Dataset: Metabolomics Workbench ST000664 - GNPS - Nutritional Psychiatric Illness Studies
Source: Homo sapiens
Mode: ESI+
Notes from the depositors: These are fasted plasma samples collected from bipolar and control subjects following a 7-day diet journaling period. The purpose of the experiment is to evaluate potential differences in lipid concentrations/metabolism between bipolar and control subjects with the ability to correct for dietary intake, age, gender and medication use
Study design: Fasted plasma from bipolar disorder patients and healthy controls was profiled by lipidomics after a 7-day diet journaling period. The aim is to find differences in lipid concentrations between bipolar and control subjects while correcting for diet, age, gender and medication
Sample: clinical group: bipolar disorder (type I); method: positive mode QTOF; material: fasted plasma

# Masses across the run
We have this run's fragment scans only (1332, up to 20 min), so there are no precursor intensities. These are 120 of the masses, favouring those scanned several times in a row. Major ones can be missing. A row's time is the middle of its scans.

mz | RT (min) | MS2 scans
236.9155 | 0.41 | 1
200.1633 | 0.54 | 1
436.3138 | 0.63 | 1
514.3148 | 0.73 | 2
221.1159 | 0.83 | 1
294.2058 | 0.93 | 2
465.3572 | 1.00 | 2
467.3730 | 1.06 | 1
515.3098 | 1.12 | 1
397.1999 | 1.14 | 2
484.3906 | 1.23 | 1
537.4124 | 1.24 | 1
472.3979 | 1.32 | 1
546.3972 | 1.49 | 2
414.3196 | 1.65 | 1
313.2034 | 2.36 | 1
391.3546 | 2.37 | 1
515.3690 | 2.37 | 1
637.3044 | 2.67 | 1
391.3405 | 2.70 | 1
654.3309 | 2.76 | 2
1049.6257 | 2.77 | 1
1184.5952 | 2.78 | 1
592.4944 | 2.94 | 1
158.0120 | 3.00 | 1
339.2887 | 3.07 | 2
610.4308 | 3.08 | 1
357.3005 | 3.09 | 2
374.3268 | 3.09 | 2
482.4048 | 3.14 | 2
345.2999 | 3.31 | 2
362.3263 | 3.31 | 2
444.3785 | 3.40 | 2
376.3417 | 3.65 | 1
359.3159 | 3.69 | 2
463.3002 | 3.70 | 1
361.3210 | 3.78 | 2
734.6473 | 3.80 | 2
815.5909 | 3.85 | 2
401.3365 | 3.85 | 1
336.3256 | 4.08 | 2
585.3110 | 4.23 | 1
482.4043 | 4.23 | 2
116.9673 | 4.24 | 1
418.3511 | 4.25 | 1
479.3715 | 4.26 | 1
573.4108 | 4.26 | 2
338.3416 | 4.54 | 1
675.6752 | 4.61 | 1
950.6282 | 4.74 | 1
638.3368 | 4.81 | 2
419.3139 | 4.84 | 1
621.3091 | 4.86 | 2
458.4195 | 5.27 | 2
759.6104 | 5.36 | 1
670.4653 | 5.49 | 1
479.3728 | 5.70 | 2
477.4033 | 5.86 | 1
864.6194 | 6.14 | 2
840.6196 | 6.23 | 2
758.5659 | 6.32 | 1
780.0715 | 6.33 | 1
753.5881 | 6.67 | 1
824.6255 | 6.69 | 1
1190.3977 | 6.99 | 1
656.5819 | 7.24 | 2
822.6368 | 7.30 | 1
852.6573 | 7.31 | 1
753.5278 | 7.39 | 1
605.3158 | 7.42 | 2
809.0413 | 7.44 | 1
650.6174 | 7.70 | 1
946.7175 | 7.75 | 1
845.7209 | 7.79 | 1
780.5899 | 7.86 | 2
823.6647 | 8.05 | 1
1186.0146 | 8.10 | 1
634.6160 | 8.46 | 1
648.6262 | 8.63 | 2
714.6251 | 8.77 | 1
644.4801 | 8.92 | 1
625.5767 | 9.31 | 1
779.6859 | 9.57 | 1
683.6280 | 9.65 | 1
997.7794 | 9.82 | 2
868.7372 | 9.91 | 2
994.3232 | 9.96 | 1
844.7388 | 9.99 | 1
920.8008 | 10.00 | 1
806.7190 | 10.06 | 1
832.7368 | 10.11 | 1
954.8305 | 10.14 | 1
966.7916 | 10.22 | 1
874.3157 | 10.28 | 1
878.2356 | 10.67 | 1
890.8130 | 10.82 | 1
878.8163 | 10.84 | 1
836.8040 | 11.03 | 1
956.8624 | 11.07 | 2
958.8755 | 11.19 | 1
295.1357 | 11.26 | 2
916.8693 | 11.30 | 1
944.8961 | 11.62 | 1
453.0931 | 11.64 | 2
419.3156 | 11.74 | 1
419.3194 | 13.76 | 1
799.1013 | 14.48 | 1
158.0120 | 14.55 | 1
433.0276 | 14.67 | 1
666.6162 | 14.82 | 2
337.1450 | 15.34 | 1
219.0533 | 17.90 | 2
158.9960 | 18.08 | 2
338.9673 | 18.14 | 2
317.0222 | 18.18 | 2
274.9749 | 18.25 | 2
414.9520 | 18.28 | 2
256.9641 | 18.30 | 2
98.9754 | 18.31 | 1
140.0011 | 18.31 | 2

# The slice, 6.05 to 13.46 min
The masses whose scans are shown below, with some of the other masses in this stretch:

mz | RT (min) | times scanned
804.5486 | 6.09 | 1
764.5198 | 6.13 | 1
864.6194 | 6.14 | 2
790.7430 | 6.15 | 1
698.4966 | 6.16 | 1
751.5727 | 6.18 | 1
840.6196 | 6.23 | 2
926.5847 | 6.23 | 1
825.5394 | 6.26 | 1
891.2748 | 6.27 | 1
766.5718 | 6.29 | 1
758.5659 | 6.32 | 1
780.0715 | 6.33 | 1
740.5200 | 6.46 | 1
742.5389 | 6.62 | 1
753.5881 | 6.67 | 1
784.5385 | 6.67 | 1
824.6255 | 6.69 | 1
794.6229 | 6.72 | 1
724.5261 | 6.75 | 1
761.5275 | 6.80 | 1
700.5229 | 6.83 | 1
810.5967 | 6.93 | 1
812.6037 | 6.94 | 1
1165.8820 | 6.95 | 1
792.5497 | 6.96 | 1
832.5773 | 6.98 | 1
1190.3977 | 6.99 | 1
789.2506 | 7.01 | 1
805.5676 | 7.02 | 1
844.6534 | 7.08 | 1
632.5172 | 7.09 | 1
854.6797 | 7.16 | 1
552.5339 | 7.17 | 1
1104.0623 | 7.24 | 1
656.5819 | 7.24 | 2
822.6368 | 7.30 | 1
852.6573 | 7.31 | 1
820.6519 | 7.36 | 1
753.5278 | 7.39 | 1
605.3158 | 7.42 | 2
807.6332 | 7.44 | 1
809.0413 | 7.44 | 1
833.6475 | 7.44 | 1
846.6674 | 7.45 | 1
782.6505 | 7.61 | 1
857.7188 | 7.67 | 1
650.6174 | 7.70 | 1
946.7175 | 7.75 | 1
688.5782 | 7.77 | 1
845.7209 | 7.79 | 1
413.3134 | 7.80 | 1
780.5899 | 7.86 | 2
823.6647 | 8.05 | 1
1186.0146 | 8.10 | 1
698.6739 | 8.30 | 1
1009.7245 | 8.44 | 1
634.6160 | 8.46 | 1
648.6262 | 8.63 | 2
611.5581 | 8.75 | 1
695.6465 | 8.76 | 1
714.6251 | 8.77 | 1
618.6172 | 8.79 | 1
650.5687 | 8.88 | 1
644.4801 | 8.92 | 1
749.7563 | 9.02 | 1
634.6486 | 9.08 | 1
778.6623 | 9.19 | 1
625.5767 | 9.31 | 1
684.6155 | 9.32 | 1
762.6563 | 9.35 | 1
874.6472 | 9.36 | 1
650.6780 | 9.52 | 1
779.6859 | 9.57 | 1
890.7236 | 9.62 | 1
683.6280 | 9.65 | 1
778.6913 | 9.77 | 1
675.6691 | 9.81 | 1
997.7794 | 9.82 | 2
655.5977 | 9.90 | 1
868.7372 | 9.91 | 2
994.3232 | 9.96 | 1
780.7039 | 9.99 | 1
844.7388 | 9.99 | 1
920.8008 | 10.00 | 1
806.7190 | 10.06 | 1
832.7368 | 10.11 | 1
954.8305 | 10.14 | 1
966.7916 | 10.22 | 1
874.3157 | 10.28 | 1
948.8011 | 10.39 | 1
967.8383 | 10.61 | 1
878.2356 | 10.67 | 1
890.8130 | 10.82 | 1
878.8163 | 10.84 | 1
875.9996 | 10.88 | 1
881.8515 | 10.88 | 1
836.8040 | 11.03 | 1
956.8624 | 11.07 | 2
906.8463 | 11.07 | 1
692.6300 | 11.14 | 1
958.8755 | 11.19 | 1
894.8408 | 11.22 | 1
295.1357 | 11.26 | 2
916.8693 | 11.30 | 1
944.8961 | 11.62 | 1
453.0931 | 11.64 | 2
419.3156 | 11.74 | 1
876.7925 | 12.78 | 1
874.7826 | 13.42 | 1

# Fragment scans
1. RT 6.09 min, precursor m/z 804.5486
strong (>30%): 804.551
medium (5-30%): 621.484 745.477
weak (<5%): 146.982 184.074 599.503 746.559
Ion C44H80NNaO8P+, likely [M+Na]+ of C44H80NO8P; structure open. Estimated probability 0.74.
Peak assignments: 146.982 = C2H5NaO4P+ | 745.477 = C41H71NaO8P+ (loss of C3H9N) | 804.551 = C44H80NNaO8P+ precursor

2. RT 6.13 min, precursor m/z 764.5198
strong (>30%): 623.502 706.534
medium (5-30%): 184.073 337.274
Composition C43H75NO8P+; not identified further. Estimated probability 0.99.
Peak assignments: 184.073 = C5H15NO4P+ | 337.274 = C21H37O3+

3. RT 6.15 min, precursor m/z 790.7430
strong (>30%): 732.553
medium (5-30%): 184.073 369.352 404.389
Best ion formula, uncertain: C54H96NO2+. Much of the strong signal is not assigned to this ion.

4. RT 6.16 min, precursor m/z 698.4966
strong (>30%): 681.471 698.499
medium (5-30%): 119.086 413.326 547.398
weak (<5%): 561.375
Best ion formula, uncertain: C42H68NO7+. Estimated probability 0.58.
Peak assignments: 119.086 = C9H11+ | 413.326 = C24H45O5+ | 547.398 = C33H55O6+ | 681.471 = C42H65O7+ (loss of NH3) | 698.499 = C42H68NO7+ precursor
Ranked candidates for C42H64O7 [M+NH4]+: 0.14 CCCCCCCCCCCCCCCCCC(=O)OCC(O)C1OC(c2ccc(C)c(C)c2)OC2COC(c3ccc(C)c(C)c3)OC21 | 0.86 not listed

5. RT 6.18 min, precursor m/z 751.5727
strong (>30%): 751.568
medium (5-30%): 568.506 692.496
Probably SM 36:2;O2, C41H81N2O6P, as [M+Na]+. Estimated probability 0.82.
Peak assignments: 692.496 = C38H72NNaO6P+ (loss of C3H9N) | 751.568 = C41H81N2NaO6P+ precursor

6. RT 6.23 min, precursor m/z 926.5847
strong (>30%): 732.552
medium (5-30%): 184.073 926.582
Best ion formula, uncertain: C51H86NNaO10P+. This ion alone may not settle the call.

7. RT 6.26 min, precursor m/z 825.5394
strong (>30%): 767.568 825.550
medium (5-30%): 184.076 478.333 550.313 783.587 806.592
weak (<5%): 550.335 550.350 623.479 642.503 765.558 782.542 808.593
Best ion formula, uncertain: C44H78N2O10P+. This scan alone may not settle the call. Estimated probability 0.74.
Peak assignments: 184.076 = C12H10NO+ | 550.313 = C26H49NO9P+ | 550.350 = C27H53NO8P+ | 825.550 = C44H78N2O10P+ precursor

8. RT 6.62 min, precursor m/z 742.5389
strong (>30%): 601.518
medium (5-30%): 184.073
Best ion formula, uncertain: C41H77NO8P+. Estimated probability 0.83.
Peak assignments: 184.073 = C5H15NO4P+ | 601.518 = C39H69O4+

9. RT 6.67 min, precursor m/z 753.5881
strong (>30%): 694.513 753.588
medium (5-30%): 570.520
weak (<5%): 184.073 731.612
Probably SM 36:1;O2, C41H83N2O6P, as [M+Na]+. Estimated probability 0.90.
Peak assignments: 694.513 = C38H74NNaO6P+ (loss of C3H9N) | 753.588 = C41H83N2NaO6P+ precursor

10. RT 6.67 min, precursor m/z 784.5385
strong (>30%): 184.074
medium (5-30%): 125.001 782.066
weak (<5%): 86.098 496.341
Best ion formula, uncertain: C43H79NO9P+.
Peak assignments: 125.001 = C2H6O4P+ | 184.074 = C5H15NO4P+ | 496.341 = C24H51NO7P+

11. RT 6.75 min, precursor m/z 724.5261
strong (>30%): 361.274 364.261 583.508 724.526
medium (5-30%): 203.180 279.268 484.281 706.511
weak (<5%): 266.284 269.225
Tentatively the lipid PE O-36:5 (C41H74NO7P, [M+H]+). Estimated probability 0.59.
Peak assignments: 203.180 = C15H23+ | 266.284 = C18H36N+ | 269.225 = C20H29+ | 279.268 = C19H35O+ | 361.274 = C23H37O3+ | 484.281 = C25H43NO6P+ | 583.508 = C39H67O3+ | 724.526 = C41H75NO7P+ precursor

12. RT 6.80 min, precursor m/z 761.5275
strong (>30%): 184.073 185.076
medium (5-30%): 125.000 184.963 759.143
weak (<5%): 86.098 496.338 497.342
Tentatively the lipid SM 38:8;O3 (C43H73N2O7P, [M+H]+). This scan alone may not settle the call. Estimated probability 0.60.
Peak assignments: 125.000 = C2H6O4P+ | 184.073 = C5H15NO4P+

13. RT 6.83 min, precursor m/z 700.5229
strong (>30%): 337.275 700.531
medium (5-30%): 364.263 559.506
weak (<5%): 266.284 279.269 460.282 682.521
Tentatively the lipid PE O-34:3 (C39H74NO7P, [M+H]+). Estimated probability 0.58.
Peak assignments: 337.275 = C21H37O3+ | 460.282 = C23H43NO6P+ | 559.506 = C37H67O3+ | 682.521 = C39H73NO6P+ (loss of H2O) | 700.531 = C39H75NO7P+ precursor

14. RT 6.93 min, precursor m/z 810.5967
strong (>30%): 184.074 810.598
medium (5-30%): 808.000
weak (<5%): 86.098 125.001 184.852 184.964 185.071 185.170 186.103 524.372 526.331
PC 38:4, C46H84NO8P, [M+H]+; phosphatidylcholine by its class-specific fragments.
Peak assignments: 125.001 = C2H6O4P+ | 184.074 = C5H15NO4P+ | 524.372 = C26H55NO7P+ | 810.598 = C46H85NO8P+ precursor

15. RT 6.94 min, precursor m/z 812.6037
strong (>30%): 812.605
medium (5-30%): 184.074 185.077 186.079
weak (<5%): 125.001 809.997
Tentatively the lipid PC 38:4 (C46H84NO8P, [M+H]+). The selected precursor is its M+2 isotope peak. Estimated probability 0.59.

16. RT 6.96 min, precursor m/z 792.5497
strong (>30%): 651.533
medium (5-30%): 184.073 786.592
Best ion formula, uncertain: C45H79NO8P+.

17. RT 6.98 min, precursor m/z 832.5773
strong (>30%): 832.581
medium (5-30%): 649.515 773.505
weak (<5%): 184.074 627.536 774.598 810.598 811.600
Appears at about the same time as scan 14, and the two masses fit one molecule, C46H84NO8P, as [M+H]+ there and [M+Na]+ here. The ion is then C46H84NNaO8P+.
Peak assignments: 773.505 = C43H75NaO8P+ (loss of C3H9N) | 832.581 = C46H84NNaO8P+ precursor

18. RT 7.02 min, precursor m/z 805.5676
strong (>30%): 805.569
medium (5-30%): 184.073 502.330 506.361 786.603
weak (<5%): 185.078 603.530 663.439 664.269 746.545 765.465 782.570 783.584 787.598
Best ion formula, uncertain: C42H82N2O10P+. This ion alone may not settle the call. Estimated probability 0.52.
Peak assignments: 184.073 = C5H15NO4P+ | 502.330 = C26H49NO6P+ | 506.361 = C26H53NO6P+ | 663.439 = C33H64N2O9P+ | 805.569 = C42H82N2O10P+ precursor

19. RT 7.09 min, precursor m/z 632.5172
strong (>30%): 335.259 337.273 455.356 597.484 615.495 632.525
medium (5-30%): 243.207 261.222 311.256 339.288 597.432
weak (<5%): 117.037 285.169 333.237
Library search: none. Formula: undetermined. Losses from the precursor: NH3 to 615.495, H2O + NH3 to 597.484.

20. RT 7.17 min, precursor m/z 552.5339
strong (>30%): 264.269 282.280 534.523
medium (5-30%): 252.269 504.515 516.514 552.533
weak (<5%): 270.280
Level 3: Cer 18:1;O2/17:0 | C35H69NO3 | [M+H]+.
Peak assignments: 252.269 = C17H34N+ | 264.269 = C18H34N+ | 270.280 = C17H36NO+ | 282.280 = C18H36NO+ | 504.515 = C34H66NO+ (loss of CH4O2) | 516.514 = C35H66NO+ (loss of 2 H2O) | 534.523 = C35H68NO2+ (loss of H2O) | 552.533 = C35H70NO3+ precursor

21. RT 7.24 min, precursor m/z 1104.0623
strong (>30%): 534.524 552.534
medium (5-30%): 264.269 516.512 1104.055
Appears at about the same time as scan 20, and together they fit one molecule, C35H69NO3, as [M+H]+ there and [2M+H]+ here. That would make the ion C70H139N2O6+.

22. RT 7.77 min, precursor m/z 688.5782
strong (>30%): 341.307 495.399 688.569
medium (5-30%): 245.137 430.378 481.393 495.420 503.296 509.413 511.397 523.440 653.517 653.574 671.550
Best ion formula, uncertain: C43H76NO5+. The selected precursor is its M+2 isotope peak.

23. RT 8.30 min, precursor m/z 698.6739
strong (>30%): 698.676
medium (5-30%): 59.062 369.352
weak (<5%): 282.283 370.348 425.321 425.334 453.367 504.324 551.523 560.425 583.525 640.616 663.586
Best ion formula, uncertain: C47H88NO2+. This scan alone may not settle the call.

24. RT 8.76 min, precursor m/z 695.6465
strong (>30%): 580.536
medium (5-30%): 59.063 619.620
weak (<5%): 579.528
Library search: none. Formula candidates: C46H83N2O2+ 0.16.

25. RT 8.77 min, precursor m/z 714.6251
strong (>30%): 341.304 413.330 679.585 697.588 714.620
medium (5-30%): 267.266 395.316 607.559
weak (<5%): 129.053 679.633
Composition C42H84NO7+; not identified further. Estimated probability 1.00.
Peak assignments: 341.304 = C21H41O3+ | 413.330 = C24H45O5+ | 679.585 = C42H79O6+ (loss of H2O + NH3) | 714.620 = C42H84NO7+ precursor

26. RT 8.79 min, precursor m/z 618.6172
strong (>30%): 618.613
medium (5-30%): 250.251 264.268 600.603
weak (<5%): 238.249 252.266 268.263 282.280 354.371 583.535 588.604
Level 3: Cer 41:1;O2 | C41H81NO3 | [M+H-H2O]+.
Peak assignments: 264.268 = C18H34N+ | 268.263 = C17H34NO+ | 282.280 = C18H36NO+ | 354.371 = C23H48NO+ | 618.613 = C41H80NO2+ precursor

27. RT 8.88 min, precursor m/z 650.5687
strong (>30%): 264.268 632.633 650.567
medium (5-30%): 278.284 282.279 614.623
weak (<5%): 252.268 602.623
Best ion formula, uncertain: C38H77NNaO5+. This ion alone may not settle the call.

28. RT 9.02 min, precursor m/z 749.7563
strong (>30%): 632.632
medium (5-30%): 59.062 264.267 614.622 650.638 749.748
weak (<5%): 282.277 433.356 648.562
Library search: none. Formula candidates: C53H97O+ 0.09.

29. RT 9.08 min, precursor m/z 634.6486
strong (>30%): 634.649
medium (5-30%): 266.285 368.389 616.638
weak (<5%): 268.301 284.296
Composition C42H84NO2+; not identified further. Estimated probability 1.00.
Peak assignments: 266.285 = C18H36N+ | 284.296 = C18H38NO+ | 368.389 = C24H50NO+ | 616.638 = C42H82NO+ (loss of H2O) | 634.649 = C42H84NO2+ precursor

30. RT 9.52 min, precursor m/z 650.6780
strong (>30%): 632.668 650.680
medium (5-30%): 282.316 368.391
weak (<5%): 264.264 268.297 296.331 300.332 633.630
Ion C43H88NO2+, likely [M+H]+ of C43H87NO2; structure open. Estimated probability 0.94. Likely class: Sphingolipids.
Peak assignments: 282.316 = C19H40N+ | 296.331 = C20H42N+ | 368.391 = C24H50NO+ | 632.668 = C43H86NO+ (loss of H2O) | 650.680 = C43H88NO2+ precursor
Ranked candidates for C43H87NO2 [M+H]+: 0.08 CCCCCCCCCCCCCCCCCCCCCCCC(=O)NC(CC)C(O)CCCCCCCCCCCCCCC (in silico) | 0.07 CCCCCCCCCCCCCCCCCCCCCCCC(=O)NC(C)C(O)CCCCCCCCCCCCCCCC (in silico) | 0.85 not listed

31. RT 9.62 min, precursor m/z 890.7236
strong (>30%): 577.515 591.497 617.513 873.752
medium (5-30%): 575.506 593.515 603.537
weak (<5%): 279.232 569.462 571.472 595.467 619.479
Best ion formula, uncertain: C57H96NO6+.
Peak assignments: 279.232 = C18H31O2+ | 575.506 = C37H67O4+ | 591.497 = C37H67O5+ | 593.515 = C37H69O5+ | 603.537 = C39H71O4+ | 617.513 = C39H69O5+

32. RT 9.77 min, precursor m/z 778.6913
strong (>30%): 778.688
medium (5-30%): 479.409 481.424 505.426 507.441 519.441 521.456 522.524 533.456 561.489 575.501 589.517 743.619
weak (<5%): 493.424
Composition C48H92NO6+; not identified further. Estimated probability 1.00.
Peak assignments: 479.409 = C30H55O4+ | 481.424 = C30H57O4+ | 493.424 = C31H57O4+ | 505.426 = C32H57O4+ | 507.441 = C32H59O4+ | 519.441 = C33H59O4+ | 521.456 = C33H61O4+ | 522.524 = C34H68NO2+ | 533.456 = C34H61O4+ | 561.489 = C36H65O4+ | 575.501 = C37H67O4+ | 589.517 = C38H69O4+ | 778.688 = C48H92NO6+ precursor

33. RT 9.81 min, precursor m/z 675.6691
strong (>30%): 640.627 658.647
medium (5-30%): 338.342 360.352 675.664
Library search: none. Formula candidates: C44H87N2O2+ 0.34. Losses from the precursor: NH3 to 658.647.

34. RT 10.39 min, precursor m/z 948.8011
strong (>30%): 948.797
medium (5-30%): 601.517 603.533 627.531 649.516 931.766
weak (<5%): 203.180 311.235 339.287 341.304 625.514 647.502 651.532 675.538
Composition C61H106NO6+; not identified further. Estimated probability 1.00. Likely class: Glycerolipids.
Peak assignments: 203.180 = C15H23+ | 339.287 = C21H39O3+ | 341.304 = C21H41O3+ | 601.517 = C39H69O4+ | 603.533 = C39H71O4+ | 627.531 = C41H71O4+ | 647.502 = C43H67O4+ | 649.516 = C43H69O4+ | 651.532 = C43H71O4+ | 675.538 = C45H71O4+ | 948.797 = C61H106NO6+ precursor

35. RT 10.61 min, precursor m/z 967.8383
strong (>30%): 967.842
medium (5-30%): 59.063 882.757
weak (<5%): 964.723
Composition C61H111N2O6+; not identified further. This ion alone may not settle the call. Estimated probability 0.91.
Peak assignments: 882.757 = C56H100NO6+ (loss of C5H11N) | 967.842 = C61H111N2O6+ precursor

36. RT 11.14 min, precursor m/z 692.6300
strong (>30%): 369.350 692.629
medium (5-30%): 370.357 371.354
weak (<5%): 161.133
Fragments are those of a cholesteryl ester. Mass fits CE 20:3, C47H78O2, as [M+NH4]+.
Peak assignments: 369.350 = C27H45+ | 692.629 = C47H82NO2+ precursor

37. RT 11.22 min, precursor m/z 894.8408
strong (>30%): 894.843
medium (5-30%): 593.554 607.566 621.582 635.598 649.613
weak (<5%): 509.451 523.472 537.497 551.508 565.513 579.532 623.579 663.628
Ion C56H112NO6+, likely [M+NH4]+ of C56H108O6; structure open. Estimated probability 0.99.
Peak assignments: 523.472 = C33H63O4+ | 551.508 = C35H67O4+ | 579.532 = C37H71O4+ | 593.554 = C38H73O4+ | 607.566 = C39H75O4+ | 621.582 = C40H77O4+ | 635.598 = C41H79O4+ | 649.613 = C42H81O4+ | 663.628 = C43H83O4+ | 894.843 = C56H112NO6+ precursor

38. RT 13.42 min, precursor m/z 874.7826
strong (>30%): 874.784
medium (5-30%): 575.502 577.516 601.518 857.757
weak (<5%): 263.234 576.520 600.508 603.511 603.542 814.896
Lipid: TG 52:3 (C55H100O6, [M+NH4]+).
Peak assignments: 575.502 = C37H67O4+ | 577.516 = C37H69O4+ | 601.518 = C39H69O4+ | 857.757 = C55H101O6+ (loss of NH3) | 874.784 = C55H104NO6+ precursor

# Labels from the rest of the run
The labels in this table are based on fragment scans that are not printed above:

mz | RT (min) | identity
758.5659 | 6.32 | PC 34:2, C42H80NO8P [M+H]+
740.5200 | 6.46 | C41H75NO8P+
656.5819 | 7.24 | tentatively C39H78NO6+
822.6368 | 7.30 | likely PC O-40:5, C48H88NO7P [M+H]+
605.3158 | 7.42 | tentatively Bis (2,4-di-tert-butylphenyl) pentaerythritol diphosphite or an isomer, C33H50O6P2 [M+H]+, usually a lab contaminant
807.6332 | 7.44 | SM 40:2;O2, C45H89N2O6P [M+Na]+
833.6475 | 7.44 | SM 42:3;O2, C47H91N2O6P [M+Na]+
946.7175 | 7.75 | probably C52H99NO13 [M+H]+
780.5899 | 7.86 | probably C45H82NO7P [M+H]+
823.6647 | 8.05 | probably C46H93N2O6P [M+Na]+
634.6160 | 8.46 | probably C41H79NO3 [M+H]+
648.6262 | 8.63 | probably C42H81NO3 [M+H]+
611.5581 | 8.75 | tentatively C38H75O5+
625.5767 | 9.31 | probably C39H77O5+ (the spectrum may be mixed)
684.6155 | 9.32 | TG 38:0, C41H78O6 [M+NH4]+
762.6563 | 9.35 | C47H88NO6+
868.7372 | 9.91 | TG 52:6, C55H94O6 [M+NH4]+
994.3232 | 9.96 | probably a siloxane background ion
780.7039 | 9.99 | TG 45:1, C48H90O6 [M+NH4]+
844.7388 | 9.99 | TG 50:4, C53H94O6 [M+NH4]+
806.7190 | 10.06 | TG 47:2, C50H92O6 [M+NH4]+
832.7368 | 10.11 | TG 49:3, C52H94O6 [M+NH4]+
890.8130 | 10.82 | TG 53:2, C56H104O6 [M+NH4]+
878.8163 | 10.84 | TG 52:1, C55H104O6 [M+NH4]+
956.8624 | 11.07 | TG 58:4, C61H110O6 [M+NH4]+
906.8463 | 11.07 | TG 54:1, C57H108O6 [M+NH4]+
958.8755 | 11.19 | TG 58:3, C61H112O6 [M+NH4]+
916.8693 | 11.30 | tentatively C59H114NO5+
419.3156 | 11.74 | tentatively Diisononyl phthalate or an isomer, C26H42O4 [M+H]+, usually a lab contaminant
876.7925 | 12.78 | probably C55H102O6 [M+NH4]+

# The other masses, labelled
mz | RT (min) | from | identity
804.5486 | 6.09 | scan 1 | probably C44H80NO8P [M+Na]+
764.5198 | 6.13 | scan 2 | C43H75NO8P+
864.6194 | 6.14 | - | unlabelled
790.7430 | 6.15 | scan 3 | tentatively C54H96NO2+ (the spectrum may be mixed)
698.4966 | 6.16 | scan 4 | tentatively C42H68NO7+
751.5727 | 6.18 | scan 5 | likely SM 36:2;O2, C41H81N2O6P [M+Na]+
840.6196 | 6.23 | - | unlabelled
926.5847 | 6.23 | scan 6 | tentatively C51H86NNaO10P+
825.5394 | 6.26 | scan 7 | tentatively C44H78N2O10P+
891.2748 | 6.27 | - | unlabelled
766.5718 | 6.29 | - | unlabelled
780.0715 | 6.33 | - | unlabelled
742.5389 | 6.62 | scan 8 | tentatively C41H77NO8P+
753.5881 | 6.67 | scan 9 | likely SM 36:1;O2, C41H83N2O6P [M+Na]+
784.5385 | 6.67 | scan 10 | tentatively C43H79NO9P+
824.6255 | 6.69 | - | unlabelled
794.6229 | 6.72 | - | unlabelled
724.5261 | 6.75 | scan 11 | tentatively PE O-36:5, C41H74NO7P [M+H]+
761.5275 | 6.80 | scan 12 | tentatively SM 38:8;O3, C43H73N2O7P [M+H]+
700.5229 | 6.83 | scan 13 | tentatively PE O-34:3, C39H74NO7P [M+H]+
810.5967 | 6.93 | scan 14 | PC 38:4, C46H84NO8P [M+H]+
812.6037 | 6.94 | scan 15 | perhaps an isotope peak of C46H85NO8P+
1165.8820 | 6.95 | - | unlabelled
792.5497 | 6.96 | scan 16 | tentatively C45H79NO8P+
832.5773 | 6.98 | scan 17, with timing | probably [M+Na]+ of the molecule that gives 810.5967 (PC 38:4)
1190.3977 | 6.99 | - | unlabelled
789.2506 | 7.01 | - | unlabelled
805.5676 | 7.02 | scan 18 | tentatively C42H82N2O10P+
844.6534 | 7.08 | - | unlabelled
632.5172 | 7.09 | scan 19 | unlabelled
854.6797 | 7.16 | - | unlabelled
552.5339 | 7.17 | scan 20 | Cer 18:1;O2/17:0, C35H69NO3 [M+H]+
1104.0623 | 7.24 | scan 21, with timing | probably [2M+H]+ of the molecule that gives 552.5339 (Cer 18:1;O2/17:0)
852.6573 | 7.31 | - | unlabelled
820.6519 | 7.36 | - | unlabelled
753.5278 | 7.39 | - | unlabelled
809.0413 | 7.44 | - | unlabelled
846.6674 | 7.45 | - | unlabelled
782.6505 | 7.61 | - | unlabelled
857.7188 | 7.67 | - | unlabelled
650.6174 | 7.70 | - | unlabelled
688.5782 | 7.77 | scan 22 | perhaps an isotope peak of C43H76NO5+
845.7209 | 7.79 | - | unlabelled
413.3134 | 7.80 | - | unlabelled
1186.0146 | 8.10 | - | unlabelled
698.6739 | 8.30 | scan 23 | tentatively C47H88NO2+
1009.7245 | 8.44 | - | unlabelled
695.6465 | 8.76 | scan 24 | unlabelled
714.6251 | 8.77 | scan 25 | C42H84NO7+
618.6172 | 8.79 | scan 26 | Cer 41:1;O2, C41H81NO3 [M+H-H2O]+
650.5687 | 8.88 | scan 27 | tentatively C38H77NNaO5+
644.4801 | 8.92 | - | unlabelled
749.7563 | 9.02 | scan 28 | unlabelled
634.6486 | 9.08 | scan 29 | C42H84NO2+
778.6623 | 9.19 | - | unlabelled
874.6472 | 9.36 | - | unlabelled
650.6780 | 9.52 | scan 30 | probably C43H87NO2 [M+H]+
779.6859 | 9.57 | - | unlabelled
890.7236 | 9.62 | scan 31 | tentatively C57H96NO6+
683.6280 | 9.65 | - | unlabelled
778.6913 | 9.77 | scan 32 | C48H92NO6+
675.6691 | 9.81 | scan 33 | unlabelled
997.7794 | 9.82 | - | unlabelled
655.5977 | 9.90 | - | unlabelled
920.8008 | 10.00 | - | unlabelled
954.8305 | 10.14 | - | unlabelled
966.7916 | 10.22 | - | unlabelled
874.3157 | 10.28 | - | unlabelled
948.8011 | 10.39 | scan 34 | C61H106NO6+
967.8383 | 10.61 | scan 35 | probably C61H111N2O6+
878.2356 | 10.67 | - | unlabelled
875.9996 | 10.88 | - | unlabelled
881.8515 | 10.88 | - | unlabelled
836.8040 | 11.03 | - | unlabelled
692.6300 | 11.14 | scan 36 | CE 20:3, C47H78O2 [M+NH4]+
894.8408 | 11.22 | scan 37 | probably C56H108O6 [M+NH4]+
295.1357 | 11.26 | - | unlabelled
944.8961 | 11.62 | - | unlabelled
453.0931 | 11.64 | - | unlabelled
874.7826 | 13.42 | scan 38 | TG 52:3, C55H100O6 [M+NH4]+

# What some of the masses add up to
- At 6.93 min, 2 masses probably come from one molecule, PC 38:4 (C46H84NO8P): 810.5967 [M+H]+ and 832.5773 [M+Na]+.
- At 7.17 min, 2 masses probably come from one molecule, Cer 18:1;O2/17:0 (C35H69NO3): 552.5339 [M+H]+ and 1104.0623 [2M+H]+.